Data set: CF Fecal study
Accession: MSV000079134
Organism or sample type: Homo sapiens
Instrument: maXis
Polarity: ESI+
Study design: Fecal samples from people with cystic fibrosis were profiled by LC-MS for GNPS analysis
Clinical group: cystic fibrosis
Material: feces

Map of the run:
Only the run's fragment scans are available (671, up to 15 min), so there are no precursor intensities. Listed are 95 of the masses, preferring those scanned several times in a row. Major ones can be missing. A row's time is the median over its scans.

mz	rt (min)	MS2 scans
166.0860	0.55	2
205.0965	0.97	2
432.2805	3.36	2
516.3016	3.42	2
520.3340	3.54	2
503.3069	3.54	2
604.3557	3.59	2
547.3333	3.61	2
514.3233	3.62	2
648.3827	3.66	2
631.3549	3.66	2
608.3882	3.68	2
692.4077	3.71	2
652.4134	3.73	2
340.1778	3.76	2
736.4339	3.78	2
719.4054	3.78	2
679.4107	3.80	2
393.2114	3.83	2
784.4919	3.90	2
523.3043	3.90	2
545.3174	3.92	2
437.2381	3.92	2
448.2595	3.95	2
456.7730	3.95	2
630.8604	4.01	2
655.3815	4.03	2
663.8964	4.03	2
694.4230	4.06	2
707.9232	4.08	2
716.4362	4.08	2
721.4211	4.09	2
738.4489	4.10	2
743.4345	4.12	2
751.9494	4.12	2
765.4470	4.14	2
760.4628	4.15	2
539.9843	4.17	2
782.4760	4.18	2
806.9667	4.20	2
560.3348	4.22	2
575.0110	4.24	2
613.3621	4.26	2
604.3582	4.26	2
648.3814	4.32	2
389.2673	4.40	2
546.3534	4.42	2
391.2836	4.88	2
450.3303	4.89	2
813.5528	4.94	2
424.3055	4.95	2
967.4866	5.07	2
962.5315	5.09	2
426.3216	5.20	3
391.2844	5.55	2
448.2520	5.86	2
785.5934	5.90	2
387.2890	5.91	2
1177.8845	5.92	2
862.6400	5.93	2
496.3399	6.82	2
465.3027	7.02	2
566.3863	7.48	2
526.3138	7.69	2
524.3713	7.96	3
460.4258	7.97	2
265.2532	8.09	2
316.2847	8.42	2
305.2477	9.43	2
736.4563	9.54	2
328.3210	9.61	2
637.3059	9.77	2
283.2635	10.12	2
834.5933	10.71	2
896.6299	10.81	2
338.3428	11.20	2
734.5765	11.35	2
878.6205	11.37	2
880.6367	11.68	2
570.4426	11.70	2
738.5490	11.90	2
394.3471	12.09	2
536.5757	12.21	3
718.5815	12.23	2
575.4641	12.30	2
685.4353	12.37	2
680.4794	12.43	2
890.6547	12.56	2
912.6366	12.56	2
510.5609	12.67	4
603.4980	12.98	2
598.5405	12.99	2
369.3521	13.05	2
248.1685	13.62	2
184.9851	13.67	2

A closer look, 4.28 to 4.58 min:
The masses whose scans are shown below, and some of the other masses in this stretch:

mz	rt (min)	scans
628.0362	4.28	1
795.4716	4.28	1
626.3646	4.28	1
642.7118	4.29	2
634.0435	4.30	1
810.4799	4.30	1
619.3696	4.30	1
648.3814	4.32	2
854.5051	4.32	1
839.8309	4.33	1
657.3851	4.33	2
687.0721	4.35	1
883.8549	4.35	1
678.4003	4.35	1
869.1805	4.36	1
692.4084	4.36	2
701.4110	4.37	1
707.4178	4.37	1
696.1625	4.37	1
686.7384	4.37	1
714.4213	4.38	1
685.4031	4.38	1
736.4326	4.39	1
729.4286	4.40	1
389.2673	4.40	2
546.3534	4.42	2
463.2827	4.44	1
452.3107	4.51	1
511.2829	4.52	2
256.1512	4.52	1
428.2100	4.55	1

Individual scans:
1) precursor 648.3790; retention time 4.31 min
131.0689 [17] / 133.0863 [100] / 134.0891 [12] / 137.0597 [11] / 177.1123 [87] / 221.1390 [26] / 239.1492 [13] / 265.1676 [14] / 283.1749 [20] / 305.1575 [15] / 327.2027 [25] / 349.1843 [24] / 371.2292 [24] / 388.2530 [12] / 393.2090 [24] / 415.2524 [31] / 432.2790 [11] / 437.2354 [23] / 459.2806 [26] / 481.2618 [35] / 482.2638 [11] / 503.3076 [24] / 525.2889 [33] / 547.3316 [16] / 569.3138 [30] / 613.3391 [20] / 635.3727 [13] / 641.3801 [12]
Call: Neutral losses: H2O + NH3 to 613.3391. Fragments with one fitting formula: 133.0863 C6H13O3+. No formula scored well. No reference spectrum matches.

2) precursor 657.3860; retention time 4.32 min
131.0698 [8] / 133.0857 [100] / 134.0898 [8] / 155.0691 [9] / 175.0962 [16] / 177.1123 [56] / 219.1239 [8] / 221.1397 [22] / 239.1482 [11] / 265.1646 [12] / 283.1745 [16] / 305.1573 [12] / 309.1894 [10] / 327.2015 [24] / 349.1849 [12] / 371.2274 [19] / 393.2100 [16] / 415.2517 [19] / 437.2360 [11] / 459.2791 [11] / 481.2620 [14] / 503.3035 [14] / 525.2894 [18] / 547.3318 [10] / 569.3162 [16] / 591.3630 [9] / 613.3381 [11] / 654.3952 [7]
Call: Fragments with one fitting formula: 133.0857 C6H13O3+. No formula scored well. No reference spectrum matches.

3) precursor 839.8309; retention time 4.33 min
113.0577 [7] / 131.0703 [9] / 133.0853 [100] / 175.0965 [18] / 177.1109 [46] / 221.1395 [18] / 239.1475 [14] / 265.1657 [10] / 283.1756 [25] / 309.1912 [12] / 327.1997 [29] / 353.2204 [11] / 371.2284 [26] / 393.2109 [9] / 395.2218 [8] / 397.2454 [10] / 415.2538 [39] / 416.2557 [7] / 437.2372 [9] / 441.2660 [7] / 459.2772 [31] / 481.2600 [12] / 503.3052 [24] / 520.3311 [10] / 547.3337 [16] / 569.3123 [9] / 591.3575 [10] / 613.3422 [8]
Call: Fragments with one fitting formula: 131.0703 C6H11O3+. No formula scored well. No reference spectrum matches.

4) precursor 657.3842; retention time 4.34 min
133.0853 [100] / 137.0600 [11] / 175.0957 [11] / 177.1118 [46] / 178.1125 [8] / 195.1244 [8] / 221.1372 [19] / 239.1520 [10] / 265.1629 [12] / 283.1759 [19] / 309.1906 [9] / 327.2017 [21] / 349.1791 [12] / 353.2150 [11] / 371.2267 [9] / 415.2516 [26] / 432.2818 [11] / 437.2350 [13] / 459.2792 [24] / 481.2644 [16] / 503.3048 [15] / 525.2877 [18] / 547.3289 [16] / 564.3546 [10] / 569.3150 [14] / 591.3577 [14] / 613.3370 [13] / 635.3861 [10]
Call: Fragments with one fitting formula: 137.0600 C8H9O2+. Ranked ion formulas (unconfirmed): C29H57N2O14+ 0.09. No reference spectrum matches.

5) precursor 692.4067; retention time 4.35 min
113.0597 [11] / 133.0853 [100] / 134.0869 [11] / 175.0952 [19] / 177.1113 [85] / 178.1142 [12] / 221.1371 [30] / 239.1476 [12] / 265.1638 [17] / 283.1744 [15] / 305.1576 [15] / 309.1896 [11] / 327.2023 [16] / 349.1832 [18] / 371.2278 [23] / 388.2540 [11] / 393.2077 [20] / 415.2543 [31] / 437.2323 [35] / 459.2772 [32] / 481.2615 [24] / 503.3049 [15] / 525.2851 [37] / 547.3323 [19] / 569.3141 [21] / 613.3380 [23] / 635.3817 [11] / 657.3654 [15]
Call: Neutral losses: H2O + NH3 to 657.3654. Fragments with one fitting formula: 113.0597 C6H9O2+. No formula scored well. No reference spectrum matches.

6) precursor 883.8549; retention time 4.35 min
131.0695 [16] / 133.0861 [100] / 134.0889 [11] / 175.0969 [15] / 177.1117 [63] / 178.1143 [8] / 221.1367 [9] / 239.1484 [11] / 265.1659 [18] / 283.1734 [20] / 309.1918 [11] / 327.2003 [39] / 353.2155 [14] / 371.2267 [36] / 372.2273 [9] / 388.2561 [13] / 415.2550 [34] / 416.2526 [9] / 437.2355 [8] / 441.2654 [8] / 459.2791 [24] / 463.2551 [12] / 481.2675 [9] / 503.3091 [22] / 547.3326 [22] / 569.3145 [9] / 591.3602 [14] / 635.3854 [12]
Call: Fragments with one fitting formula: 133.0861 C6H13O3+. No formula scored well. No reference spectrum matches.

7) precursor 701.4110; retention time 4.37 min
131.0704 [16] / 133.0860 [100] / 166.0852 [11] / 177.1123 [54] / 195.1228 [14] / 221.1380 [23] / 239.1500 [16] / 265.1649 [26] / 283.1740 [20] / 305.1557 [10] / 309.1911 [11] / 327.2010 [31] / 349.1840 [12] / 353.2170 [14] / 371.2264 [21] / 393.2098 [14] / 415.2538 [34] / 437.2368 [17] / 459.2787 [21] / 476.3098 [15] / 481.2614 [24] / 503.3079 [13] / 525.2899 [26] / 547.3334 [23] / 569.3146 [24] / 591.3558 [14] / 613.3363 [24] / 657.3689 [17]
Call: Fragments with one fitting formula: 133.0860 C6H13O3+, 131.0704 C6H11O3+. No formula scored well. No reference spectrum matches.

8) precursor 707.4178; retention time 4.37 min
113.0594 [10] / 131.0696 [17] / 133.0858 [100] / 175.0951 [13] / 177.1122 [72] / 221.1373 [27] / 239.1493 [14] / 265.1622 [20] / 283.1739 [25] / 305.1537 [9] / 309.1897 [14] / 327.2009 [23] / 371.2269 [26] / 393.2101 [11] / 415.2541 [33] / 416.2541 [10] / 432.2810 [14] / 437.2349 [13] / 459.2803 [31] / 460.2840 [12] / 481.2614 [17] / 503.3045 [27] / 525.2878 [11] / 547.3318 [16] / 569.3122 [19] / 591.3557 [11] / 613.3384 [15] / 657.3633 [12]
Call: Fragments with one fitting formula: 133.0858 C6H13O3+. No formula scored well. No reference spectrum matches.

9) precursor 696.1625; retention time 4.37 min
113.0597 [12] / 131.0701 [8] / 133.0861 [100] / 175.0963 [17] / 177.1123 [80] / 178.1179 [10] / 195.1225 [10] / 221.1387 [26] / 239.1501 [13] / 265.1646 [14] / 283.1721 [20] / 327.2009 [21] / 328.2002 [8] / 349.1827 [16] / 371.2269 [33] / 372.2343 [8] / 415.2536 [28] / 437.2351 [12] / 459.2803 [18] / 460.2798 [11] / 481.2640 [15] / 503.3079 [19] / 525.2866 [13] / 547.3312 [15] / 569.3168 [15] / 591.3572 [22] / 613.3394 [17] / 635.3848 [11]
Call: Fragments with one fitting formula: 133.0861 C6H13O3+, 131.0701 C6H11O3+, 113.0597 C6H9O2+. No formula scored well. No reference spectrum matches.

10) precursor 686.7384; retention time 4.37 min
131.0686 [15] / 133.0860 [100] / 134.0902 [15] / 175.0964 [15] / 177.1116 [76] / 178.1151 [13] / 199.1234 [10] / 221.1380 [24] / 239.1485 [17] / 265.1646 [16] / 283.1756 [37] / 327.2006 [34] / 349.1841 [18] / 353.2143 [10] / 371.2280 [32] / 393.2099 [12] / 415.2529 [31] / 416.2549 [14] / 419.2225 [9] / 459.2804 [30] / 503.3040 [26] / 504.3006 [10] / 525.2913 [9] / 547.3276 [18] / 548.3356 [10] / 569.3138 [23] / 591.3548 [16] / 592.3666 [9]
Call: Fragments with one fitting formula: 133.0860 C6H13O3+. No formula scored well. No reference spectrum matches.

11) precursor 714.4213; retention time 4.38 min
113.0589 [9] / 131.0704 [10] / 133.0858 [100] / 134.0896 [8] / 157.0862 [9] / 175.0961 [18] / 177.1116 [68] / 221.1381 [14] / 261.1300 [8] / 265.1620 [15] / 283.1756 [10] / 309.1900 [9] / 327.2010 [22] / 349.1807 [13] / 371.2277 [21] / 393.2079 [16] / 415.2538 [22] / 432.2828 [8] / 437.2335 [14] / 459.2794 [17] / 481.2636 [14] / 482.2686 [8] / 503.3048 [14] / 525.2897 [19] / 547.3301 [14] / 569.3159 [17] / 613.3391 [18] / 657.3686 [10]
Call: Fragments with one fitting formula: 157.0862 C8H13O3+, 133.0858 C6H13O3+, 131.0704 C6H11O3+. No formula scored well. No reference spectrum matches.

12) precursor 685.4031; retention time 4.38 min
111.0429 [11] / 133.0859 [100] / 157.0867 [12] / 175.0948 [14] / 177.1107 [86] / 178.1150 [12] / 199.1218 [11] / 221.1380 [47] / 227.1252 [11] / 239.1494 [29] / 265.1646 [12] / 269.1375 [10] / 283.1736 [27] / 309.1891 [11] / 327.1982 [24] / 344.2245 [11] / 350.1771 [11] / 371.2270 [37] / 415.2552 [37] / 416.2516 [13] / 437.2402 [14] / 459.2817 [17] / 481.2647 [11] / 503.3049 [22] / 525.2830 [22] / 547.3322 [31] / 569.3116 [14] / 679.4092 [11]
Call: Fragments with one fitting formula: 133.0859 C6H13O3+. No formula scored well. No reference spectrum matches.

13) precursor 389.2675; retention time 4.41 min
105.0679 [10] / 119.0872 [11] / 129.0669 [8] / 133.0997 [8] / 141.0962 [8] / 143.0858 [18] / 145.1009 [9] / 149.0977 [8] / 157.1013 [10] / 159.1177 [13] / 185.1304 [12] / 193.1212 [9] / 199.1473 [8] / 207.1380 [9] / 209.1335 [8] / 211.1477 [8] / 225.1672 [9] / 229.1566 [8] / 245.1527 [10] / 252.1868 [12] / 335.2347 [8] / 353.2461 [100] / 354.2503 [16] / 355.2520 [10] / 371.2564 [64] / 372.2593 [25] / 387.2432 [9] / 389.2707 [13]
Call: The ion is C24H37O4+. Likely class: Steroids and steroid derivatives.
Peak assignments:
- 389.2707 C24H37O4+ (precursor)
- 371.2564 C24H35O3+ loss of H2O
- 353.2461 C24H33O2+ loss of 2 H2O
- 335.2347 C24H31O+ loss of 3 H2O
- 252.1868 C19H24+•
- 245.1527 C16H21O2+
- 211.1477 C16H19+
- 207.1380 C13H19O2+
- 199.1473 C15H19+
- 193.1212 C12H17O2+
- 157.1013 C12H13+
- 145.1009 C11H13+
- 143.0858 C11H11+

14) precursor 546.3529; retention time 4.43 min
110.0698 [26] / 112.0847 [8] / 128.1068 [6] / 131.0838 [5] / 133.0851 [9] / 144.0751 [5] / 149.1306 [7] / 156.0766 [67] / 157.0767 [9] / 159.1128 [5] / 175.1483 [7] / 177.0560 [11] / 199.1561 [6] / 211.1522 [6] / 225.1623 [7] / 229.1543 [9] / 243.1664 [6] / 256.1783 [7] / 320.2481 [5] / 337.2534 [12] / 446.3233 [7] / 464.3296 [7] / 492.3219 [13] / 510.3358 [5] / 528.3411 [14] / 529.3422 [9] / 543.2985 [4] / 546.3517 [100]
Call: [M+H]+ of C30H47N3O6; a weak lead is His-CA, CC(CCC(=O)NC(Cc1cnc[nH]1)C(=O)O)C1CCC2C3C(O)CC4CC(O)CCC4(C)C3CC(O)C12C or something close to it. Likely class: Steroids and steroid derivatives.
Chance of each structure for C30H47N3O6 [M+H]+:
- His-CA, CC(CCC(=O)NC(Cc1cnc[nH]1)C(=O)O)C1CCC2C3C(O)CC4CC(O)CCC4(C)C3CC(O)C12C: 15%
- CC(CCC(=O)c1ncc(CC(N)C(=O)O)[nH]1)C1CCC2C3C(O)CC4CC(O)CCC4(C)C3CC(O)C12C: 12%
- not listed: 73%
Peak assignments:
- 546.3517 C30H48N3O6+ (precursor)
- 528.3411 C30H46N3O5+ loss of H2O
- 492.3219 C30H42N3O3+ loss of 3 H2O
- 337.2534 C24H33O+
- 229.1543 C11H21N2O3+
- 225.1623 C17H21+
- 177.0560 C13H7N+•
- 175.1483 C13H19+
- 159.1128 C7H15N2O2+
- 156.0766 C6H10N3O2+
- 128.1068 C7H14NO+

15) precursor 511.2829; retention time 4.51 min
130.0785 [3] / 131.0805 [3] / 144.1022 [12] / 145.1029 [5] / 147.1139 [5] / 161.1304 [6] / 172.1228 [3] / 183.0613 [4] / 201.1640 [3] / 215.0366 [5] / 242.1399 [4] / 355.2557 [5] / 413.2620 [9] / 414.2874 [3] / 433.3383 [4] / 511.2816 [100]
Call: Ion C26H43N2O6S+, likely [M+H]+ of C26H42N2O6S; structure open. A better scan would help confirm this.
Chance of each structure for C26H42N2O6S [M+H]+:
- Leukotriene d4 methyl ester, CCCCCC=CCC=CC=CC=CC(SCC(N)C(=O)NCC(=O)O)C(O)CCCC(=O)OC: 25%
- not listed: 75%
Peak assignments:
- 511.2816 C26H43N2O6S+ (precursor)
- 414.2874 C25H38N2O3+•
- 242.1399 C15H18N2O+•
- 215.0366 C9H11O4S+
- 201.1640 C15H21+
- 183.0613 C4H11N2O6+
- 144.1022 C7H14NO2+
- 131.0805 C5H11N2O2+

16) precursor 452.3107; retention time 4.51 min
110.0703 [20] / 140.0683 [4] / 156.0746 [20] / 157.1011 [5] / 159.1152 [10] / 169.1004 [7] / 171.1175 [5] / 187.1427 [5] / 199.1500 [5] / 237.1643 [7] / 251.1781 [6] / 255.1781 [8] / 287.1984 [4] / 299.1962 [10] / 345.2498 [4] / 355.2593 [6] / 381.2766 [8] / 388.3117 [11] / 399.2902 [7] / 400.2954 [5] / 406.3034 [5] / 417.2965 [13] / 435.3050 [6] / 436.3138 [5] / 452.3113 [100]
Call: Ion C24H42N3O5+, likely [M+H]+ of C24H41N3O5; structure open. Likely class: Carboxylic acids and derivatives. A better scan would help confirm this.
Chance of each structure for C24H41N3O5 [M+H]+:
- O=C(O)CCCCCCCCCCCCCCCCC(=O)NC(Cc1cnc[nH]1)C(=O)O (in silico): 10%
- O=C(CCCCCCCC1OC1CCCCCCCCO)NC(Cc1cnc[nH]1)C(=O)O (in silico): 3%
- not listed: 87%
Peak assignments:
- 452.3113 C24H42N3O5+ (precursor)
- 417.2965 C24H39N3O3+•
- 406.3034 C23H40N3O3+ loss of CH2O2
- 381.2766 C24H35N3O+•
- 355.2593 C19H35N2O4+ loss of C5H7NO
- 299.1962 C15H27N2O4+
- 237.1643 C18H21+
- 187.1427 C9H19N2O2+
- 169.1004 C13H13+
- 157.1011 C12H13+
- 110.0703 C5H8N3+

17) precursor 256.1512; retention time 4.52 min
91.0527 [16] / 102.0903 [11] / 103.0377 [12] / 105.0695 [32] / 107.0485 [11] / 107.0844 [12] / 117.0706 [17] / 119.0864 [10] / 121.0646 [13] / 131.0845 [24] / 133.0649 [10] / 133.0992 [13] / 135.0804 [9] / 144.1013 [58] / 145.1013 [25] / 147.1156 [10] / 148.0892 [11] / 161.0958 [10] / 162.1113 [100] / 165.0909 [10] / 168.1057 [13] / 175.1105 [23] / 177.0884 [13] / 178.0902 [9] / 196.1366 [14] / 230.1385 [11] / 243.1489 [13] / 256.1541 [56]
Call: Fragments with one fitting formula: 147.1156 C11H15+. No formula scored well. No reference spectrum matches.

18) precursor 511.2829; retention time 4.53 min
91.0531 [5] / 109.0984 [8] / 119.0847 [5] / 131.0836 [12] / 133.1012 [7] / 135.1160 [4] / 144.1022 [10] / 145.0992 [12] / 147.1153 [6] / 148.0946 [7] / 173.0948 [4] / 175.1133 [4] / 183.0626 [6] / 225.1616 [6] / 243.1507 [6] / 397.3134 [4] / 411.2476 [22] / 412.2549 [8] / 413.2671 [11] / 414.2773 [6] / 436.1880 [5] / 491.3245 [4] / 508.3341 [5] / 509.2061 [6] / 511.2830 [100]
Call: Ion formula probably C26H43N2O6S+. A better scan would help confirm this.

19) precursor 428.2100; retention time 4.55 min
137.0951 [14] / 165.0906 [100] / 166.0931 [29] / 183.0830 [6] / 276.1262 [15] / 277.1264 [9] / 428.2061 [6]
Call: Ion C21H34NO6S+, likely [M+H]+ of C21H33NO6S; structure open. Likely class: Benzopyrans.
Chance of each structure for C21H33NO6S [M+H]+:
- Cc1c(C)c2c(c(C)c1O)CCC(C)(CCCC(C)C(=O)NCCS(=O)(=O)O)O2 (in silico): 18%
- not listed: 82%
Peak assignments:
- 428.2061 C21H34NO6S+ (precursor)
- 277.1264 C16H21O2S+
- 276.1262 C12H22NO4S+
- 183.0830 C10H15OS+
- 165.0906 C10H13O2+
- 137.0951 C9H13O+

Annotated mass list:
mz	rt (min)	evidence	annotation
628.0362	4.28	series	likely a PEG-type polymer or detergent, one of a series with steps of C2H4O
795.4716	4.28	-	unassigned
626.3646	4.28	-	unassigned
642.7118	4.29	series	likely a PEG-type polymer or detergent, one of a series with steps of C2H4O
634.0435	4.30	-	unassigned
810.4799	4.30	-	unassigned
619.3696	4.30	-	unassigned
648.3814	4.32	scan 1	unassigned
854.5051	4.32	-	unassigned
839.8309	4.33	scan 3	unassigned
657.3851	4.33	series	likely a PEG-type polymer or detergent, one of a series with steps of C2H4O
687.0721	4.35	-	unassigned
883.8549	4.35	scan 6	unassigned
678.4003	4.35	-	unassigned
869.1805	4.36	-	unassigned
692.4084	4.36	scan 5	unassigned
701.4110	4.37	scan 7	unassigned
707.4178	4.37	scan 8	unassigned
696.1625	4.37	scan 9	unassigned
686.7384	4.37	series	likely a PEG-type polymer or detergent, one of a series with steps of C2H4O
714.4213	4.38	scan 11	unassigned
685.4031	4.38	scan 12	unassigned
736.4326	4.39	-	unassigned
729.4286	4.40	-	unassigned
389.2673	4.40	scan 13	C24H37O4+
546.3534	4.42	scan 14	tentatively His-CA or an isomer, C30H47N3O6 [M+H]+
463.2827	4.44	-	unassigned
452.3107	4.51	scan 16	probably C24H41N3O5 [M+H]+
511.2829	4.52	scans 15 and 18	probably C26H42N2O6S [M+H]+
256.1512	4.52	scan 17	unassigned
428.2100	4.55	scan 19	probably C21H33NO6S [M+H]+